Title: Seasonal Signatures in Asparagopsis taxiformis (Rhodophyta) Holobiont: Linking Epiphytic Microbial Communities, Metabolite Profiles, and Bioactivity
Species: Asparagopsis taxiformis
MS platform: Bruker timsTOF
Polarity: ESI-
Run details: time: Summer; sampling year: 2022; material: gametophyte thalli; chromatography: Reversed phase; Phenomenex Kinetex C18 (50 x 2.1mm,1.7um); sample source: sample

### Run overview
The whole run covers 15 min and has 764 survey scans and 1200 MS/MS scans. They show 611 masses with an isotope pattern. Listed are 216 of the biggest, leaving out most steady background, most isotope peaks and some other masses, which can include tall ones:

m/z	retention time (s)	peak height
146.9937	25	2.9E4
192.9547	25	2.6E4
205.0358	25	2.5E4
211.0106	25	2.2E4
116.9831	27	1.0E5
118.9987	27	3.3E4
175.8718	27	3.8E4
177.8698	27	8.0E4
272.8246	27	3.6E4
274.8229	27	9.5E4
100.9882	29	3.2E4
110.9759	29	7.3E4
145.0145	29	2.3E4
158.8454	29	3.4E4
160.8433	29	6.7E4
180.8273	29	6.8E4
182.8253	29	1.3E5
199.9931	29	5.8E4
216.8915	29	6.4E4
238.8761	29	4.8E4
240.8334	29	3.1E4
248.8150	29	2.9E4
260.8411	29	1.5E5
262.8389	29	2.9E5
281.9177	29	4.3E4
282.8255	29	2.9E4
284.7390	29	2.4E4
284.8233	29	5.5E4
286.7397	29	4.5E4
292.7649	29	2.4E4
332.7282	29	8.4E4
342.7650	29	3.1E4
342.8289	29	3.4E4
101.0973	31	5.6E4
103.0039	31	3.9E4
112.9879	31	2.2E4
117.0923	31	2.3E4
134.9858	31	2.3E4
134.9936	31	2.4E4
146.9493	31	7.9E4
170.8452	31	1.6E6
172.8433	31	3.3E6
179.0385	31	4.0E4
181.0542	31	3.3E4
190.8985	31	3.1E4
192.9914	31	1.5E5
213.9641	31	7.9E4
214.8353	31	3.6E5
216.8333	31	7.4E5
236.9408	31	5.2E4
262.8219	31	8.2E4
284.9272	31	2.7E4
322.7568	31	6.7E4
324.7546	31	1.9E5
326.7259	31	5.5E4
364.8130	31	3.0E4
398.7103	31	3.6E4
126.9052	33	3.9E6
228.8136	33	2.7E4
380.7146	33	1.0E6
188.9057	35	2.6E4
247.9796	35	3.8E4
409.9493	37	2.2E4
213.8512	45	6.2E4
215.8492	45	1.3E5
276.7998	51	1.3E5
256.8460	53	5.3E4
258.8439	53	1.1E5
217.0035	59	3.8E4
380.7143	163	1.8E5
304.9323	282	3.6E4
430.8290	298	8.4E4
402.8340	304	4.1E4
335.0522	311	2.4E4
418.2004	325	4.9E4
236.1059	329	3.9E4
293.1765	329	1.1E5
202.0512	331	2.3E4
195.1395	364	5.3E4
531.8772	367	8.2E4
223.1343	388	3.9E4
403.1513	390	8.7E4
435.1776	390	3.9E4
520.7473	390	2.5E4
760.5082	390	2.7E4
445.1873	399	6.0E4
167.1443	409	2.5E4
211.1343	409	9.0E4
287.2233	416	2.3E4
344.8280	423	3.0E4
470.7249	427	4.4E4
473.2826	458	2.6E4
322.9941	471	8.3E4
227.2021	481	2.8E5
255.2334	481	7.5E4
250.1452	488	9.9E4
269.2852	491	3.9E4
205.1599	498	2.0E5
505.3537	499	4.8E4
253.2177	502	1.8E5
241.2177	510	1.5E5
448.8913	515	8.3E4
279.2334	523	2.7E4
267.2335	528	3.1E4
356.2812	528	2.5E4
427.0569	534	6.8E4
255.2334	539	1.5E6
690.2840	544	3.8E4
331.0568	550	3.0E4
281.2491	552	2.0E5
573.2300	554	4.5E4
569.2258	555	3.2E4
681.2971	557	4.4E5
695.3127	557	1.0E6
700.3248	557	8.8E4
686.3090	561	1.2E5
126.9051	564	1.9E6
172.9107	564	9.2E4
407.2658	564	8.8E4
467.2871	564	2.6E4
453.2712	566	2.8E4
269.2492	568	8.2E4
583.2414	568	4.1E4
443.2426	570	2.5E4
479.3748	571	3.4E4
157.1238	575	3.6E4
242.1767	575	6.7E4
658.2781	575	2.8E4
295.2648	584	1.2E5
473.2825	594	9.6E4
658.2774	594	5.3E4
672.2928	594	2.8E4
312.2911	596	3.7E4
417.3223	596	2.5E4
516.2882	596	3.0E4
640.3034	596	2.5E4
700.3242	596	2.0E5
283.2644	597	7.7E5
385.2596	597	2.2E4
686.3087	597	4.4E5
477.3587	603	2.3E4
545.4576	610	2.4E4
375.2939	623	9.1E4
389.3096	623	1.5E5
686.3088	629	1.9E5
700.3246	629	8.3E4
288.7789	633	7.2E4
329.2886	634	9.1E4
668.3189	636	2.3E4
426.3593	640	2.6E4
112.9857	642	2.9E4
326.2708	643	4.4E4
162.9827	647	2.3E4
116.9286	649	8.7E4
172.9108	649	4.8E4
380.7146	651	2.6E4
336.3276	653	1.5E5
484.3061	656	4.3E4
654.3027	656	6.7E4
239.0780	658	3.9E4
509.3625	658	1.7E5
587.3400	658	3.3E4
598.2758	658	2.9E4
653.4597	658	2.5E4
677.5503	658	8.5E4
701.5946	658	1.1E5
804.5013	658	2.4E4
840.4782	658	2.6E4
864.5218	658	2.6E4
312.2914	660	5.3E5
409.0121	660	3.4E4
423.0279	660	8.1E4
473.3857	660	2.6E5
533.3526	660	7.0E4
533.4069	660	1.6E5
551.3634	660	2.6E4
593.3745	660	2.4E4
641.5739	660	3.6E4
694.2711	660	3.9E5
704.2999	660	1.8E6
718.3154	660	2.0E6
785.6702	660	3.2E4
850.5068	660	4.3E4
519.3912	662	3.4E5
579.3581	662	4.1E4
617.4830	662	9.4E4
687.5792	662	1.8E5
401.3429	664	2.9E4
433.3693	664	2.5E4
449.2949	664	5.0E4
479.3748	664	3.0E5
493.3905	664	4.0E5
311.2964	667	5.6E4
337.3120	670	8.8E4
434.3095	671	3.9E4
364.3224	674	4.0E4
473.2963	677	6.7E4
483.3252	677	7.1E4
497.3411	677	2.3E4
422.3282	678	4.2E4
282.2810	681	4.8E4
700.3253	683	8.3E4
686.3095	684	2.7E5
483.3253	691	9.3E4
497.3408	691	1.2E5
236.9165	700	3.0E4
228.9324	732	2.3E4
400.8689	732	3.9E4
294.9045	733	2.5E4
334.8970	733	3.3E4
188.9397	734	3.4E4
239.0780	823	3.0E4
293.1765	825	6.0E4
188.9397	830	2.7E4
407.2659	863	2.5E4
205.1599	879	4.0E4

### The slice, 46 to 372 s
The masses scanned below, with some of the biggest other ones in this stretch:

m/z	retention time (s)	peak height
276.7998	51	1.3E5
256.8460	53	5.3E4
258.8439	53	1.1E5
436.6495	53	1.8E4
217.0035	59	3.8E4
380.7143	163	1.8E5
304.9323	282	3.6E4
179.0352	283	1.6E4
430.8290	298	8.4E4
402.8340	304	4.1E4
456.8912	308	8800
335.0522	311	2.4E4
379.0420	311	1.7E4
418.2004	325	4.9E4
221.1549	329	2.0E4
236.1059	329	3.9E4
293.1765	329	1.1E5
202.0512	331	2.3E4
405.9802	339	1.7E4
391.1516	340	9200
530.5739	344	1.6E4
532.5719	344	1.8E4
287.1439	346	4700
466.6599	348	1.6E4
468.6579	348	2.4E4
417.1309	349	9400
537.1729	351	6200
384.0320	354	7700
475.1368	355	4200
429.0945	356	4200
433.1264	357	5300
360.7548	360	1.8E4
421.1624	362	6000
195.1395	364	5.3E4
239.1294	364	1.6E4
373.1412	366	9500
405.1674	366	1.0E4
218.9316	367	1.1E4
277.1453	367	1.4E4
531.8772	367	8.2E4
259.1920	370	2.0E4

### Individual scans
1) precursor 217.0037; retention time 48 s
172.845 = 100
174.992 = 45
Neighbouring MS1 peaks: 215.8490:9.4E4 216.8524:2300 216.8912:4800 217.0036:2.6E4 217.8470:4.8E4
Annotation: Likely inorganic or metal-containing ion. This scan alone may not settle the call. Confidence 0.78.

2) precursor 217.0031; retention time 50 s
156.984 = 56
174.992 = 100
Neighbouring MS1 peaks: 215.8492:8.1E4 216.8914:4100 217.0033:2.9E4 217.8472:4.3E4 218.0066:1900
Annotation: Likely inorganic or metal-containing ion. This scan alone may not settle the call. Confidence 0.78.

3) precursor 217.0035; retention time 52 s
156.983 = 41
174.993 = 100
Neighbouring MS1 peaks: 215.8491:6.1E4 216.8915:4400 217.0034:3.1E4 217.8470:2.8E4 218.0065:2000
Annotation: Likely inorganic or metal-containing ion. This scan alone may not settle the call. Confidence 0.78.

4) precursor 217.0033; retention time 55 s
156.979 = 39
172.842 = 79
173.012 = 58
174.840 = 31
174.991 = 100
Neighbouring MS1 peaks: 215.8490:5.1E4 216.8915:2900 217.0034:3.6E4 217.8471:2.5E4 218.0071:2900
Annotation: Likely inorganic or metal-containing ion. This scan alone may not settle the call. Confidence 0.78.

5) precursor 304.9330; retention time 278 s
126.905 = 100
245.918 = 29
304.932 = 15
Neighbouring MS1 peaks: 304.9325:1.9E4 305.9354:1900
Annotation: Likely inorganic or metal-containing ion. Confidence 0.80.

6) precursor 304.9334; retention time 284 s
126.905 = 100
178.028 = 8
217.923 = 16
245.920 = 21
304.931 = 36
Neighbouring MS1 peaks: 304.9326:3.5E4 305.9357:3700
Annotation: Likely inorganic or metal-containing ion. Confidence 0.80.

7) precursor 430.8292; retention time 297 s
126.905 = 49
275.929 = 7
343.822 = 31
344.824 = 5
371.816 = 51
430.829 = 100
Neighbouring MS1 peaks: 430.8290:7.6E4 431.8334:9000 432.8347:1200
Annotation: Likely inorganic or metal-containing ion. Confidence 0.80.

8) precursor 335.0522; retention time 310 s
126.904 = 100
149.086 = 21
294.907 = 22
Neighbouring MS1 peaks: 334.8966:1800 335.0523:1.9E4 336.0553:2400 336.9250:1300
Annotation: Likely inorganic or metal-containing ion. This scan alone may not settle the call. Confidence 0.78.

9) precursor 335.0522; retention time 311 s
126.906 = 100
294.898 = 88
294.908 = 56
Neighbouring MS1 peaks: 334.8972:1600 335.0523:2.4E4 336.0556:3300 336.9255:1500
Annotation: Ion formula probably C14H11N2O8-. Some main peaks are unassigned, so the spectrum may be mixed.

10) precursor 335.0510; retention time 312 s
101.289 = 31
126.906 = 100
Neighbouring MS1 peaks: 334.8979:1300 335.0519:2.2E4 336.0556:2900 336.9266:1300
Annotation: Likely inorganic or metal-containing ion. This scan alone may not settle the call. Confidence 0.77.

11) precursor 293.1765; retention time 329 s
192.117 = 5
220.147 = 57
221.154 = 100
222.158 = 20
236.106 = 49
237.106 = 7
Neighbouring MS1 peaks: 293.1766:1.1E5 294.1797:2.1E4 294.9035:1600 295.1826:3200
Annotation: Tentatively CC(C)(C)C1=CC(O)(CCC(=O)O)C=C(C(C)(C)C)C1=O or a related isomer (C17H26O4, [M-H]-). Confidence 0.51.
Candidates for C17H26O4 [M-H]-, with the chance of each:
CC(C)(C)C1=CC(O)(CCC(=O)O)C=C(C(C)(C)C)C1=O: 0.44
2-(3,5-ditert-butyl-4-hydroxyphenoxy)propanoic acid, CC(Oc1cc(C(C)(C)C)c(O)c(C(C)(C)C)c1)C(=O)O: 0.10
none of these: 0.46
Peak assignments:
220.147 C14H20O2-•
221.154 C14H21O2- (loss of C3H4O2)
236.106 C13H16O4-•

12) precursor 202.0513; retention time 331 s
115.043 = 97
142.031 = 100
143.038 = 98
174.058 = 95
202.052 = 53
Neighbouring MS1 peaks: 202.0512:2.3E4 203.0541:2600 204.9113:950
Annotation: Composition C11H8NO3-; not identified further. Confidence 1.00.
Peak assignments:
115.043 C8H5N-•
143.038 C9H5NO-•
202.052 C11H8NO3- (precursor)

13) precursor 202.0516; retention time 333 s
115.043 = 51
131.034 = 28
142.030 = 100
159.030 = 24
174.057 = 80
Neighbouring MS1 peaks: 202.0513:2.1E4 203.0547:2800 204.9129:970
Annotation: Composition C11H8NO3-; not identified further. Confidence 1.00.
Peak assignments:
115.043 C8H5N-•
174.057 C10H8NO2- (loss of CO)

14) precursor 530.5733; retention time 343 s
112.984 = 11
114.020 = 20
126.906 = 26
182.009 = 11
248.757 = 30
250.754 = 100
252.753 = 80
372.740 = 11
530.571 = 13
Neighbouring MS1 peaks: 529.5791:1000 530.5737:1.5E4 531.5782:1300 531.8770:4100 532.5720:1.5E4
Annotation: Likely inorganic or metal-containing ion. Confidence 0.80.

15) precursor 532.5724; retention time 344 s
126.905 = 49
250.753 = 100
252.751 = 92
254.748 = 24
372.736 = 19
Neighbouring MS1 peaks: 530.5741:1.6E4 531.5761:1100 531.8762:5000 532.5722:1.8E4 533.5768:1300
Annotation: Likely inorganic or metal-containing ion. Confidence 0.80.

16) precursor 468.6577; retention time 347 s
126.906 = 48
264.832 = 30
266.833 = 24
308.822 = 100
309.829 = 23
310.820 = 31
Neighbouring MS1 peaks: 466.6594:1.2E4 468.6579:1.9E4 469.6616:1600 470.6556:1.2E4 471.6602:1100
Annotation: Likely inorganic or metal-containing ion. Confidence 0.80.

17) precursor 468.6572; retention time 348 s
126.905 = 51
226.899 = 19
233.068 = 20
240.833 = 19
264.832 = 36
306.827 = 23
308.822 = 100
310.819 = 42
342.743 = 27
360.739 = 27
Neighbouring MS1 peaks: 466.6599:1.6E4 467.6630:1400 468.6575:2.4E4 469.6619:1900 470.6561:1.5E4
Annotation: Likely inorganic or metal-containing ion. Confidence 0.80.

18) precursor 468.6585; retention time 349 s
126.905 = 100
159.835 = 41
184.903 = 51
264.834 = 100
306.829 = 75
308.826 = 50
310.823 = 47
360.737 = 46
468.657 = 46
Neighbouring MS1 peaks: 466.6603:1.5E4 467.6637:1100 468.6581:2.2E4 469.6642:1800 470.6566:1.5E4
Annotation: Likely inorganic or metal-containing ion. Confidence 0.80.

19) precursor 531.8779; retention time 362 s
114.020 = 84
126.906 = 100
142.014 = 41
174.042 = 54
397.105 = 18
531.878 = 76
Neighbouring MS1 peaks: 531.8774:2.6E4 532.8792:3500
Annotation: No confident formula. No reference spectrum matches.

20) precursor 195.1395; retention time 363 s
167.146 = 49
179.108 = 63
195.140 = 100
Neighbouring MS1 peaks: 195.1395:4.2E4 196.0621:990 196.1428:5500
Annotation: Composition C12H19O2-; not identified further. This scan alone may not settle the call. Confidence 0.93.
Peak assignments:
179.108 C11H15O2- (loss of CH4)
195.140 C12H19O2- (precursor)

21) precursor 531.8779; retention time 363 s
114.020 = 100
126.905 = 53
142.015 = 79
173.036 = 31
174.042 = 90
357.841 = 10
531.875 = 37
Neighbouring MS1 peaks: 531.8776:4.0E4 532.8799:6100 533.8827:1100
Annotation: No confident formula. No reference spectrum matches.

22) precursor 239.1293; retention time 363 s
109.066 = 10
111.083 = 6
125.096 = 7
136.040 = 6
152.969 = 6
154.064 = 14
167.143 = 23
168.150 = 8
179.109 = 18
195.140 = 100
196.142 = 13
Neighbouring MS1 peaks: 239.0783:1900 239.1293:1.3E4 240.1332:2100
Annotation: Composition C13H19O4-; not identified further. This scan alone may not settle the call. Confidence 0.96.
Peak assignments:
109.066 C7H9O-
111.083 C7H11O-
154.064 C8H10O3-•
179.109 C11H15O2- (loss of C2H4O2)
195.140 C12H19O2- (loss of CO2)

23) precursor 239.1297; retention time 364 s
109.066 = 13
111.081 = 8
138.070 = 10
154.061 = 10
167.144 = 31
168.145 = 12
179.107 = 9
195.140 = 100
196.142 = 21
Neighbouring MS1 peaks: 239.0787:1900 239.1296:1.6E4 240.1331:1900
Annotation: Likely formula C13H20O4 ([M-H]-, ion C13H19O4-). Confidence 0.96.
Candidates for C13H20O4 [M-H]-, with the chance of each:
CC(C)CC(=O)C1=C(O)C(CC(C)C)OC1=O: 0.07
CC(C)(C)C(=O)C1(O)OC(=O)C=C1C(C)(C)C (in silico): 0.07
none of these: 0.86
Peak assignments:
109.066 C7H9O-
111.081 C7H11O-
167.144 C11H19O- (loss of C2O3)
179.107 C11H15O2- (loss of C2H4O2)
195.140 C12H19O2- (loss of CO2)

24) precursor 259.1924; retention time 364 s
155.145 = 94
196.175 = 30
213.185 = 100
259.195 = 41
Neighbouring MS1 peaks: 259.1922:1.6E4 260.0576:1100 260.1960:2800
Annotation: Composition C14H27O4-; not identified further. This scan alone may not settle the call.

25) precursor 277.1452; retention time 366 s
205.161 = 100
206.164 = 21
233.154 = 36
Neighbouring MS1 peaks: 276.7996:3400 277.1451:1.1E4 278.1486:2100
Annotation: Composition C16H21O4-; not identified further. This scan alone may not settle the call.

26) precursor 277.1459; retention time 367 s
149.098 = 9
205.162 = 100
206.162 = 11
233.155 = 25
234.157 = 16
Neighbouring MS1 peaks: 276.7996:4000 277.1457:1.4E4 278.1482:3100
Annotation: Composition C16H21O4-; not identified further. This scan alone may not settle the call.

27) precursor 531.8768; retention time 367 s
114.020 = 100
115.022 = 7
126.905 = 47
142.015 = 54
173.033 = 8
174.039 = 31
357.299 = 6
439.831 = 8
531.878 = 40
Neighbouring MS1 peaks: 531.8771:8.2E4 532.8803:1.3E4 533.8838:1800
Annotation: No confident formula. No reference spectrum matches.

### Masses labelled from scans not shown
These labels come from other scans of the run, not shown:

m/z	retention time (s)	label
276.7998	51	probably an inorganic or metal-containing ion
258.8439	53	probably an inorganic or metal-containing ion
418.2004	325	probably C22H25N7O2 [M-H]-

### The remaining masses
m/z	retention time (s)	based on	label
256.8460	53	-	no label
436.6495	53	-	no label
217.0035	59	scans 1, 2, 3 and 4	probably an inorganic or metal-containing ion
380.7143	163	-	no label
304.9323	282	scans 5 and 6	probably an inorganic or metal-containing ion
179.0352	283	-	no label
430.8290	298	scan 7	probably an inorganic or metal-containing ion
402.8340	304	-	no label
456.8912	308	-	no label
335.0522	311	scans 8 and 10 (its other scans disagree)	probably an inorganic or metal-containing ion
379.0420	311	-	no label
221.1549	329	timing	probably an in-source fragment of the molecule that gives 293.1765 (tentatively CC(C)(C)C1=CC(O)(CCC(=O)O)C=C(C(C)(C)C)C1=O or an isomer), usually a lab contaminant
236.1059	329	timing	probably an in-source fragment of the molecule that gives 293.1765 (tentatively CC(C)(C)C1=CC(O)(CCC(=O)O)C=C(C(C)(C)C)C1=O or an isomer), usually a lab contaminant
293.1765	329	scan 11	tentatively CC(C)(C)C1=CC(O)(CCC(=O)O)C=C(C(C)(C)C)C1=O or an isomer, C17H26O4 [M-H]-, usually a lab contaminant
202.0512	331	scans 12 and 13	C11H8NO3-
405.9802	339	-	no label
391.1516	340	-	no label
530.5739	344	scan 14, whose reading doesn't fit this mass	no label
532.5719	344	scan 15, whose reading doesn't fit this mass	no label
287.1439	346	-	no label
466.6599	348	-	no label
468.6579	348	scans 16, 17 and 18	probably an inorganic or metal-containing ion
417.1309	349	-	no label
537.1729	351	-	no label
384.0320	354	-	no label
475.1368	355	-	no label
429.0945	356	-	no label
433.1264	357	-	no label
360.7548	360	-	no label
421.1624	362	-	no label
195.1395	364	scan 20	probably C12H19O2-
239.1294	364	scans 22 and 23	probably C13H20O4 [M-H]-
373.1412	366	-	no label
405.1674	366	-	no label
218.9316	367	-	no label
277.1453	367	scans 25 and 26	probably C16H21O4-
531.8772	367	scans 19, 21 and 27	no label
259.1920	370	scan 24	probably C14H27O4-

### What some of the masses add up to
- At 329 s, 3 masses probably come from one molecule, tentatively CC(C)(C)C1=CC(O)(CCC(=O)O)C=C(C(C)(C)C)C1=O or an isomer (C17H26O4), usually a lab contaminant: 293.1765 [M-H]-, 221.1549 fragment and 236.1059 fragment.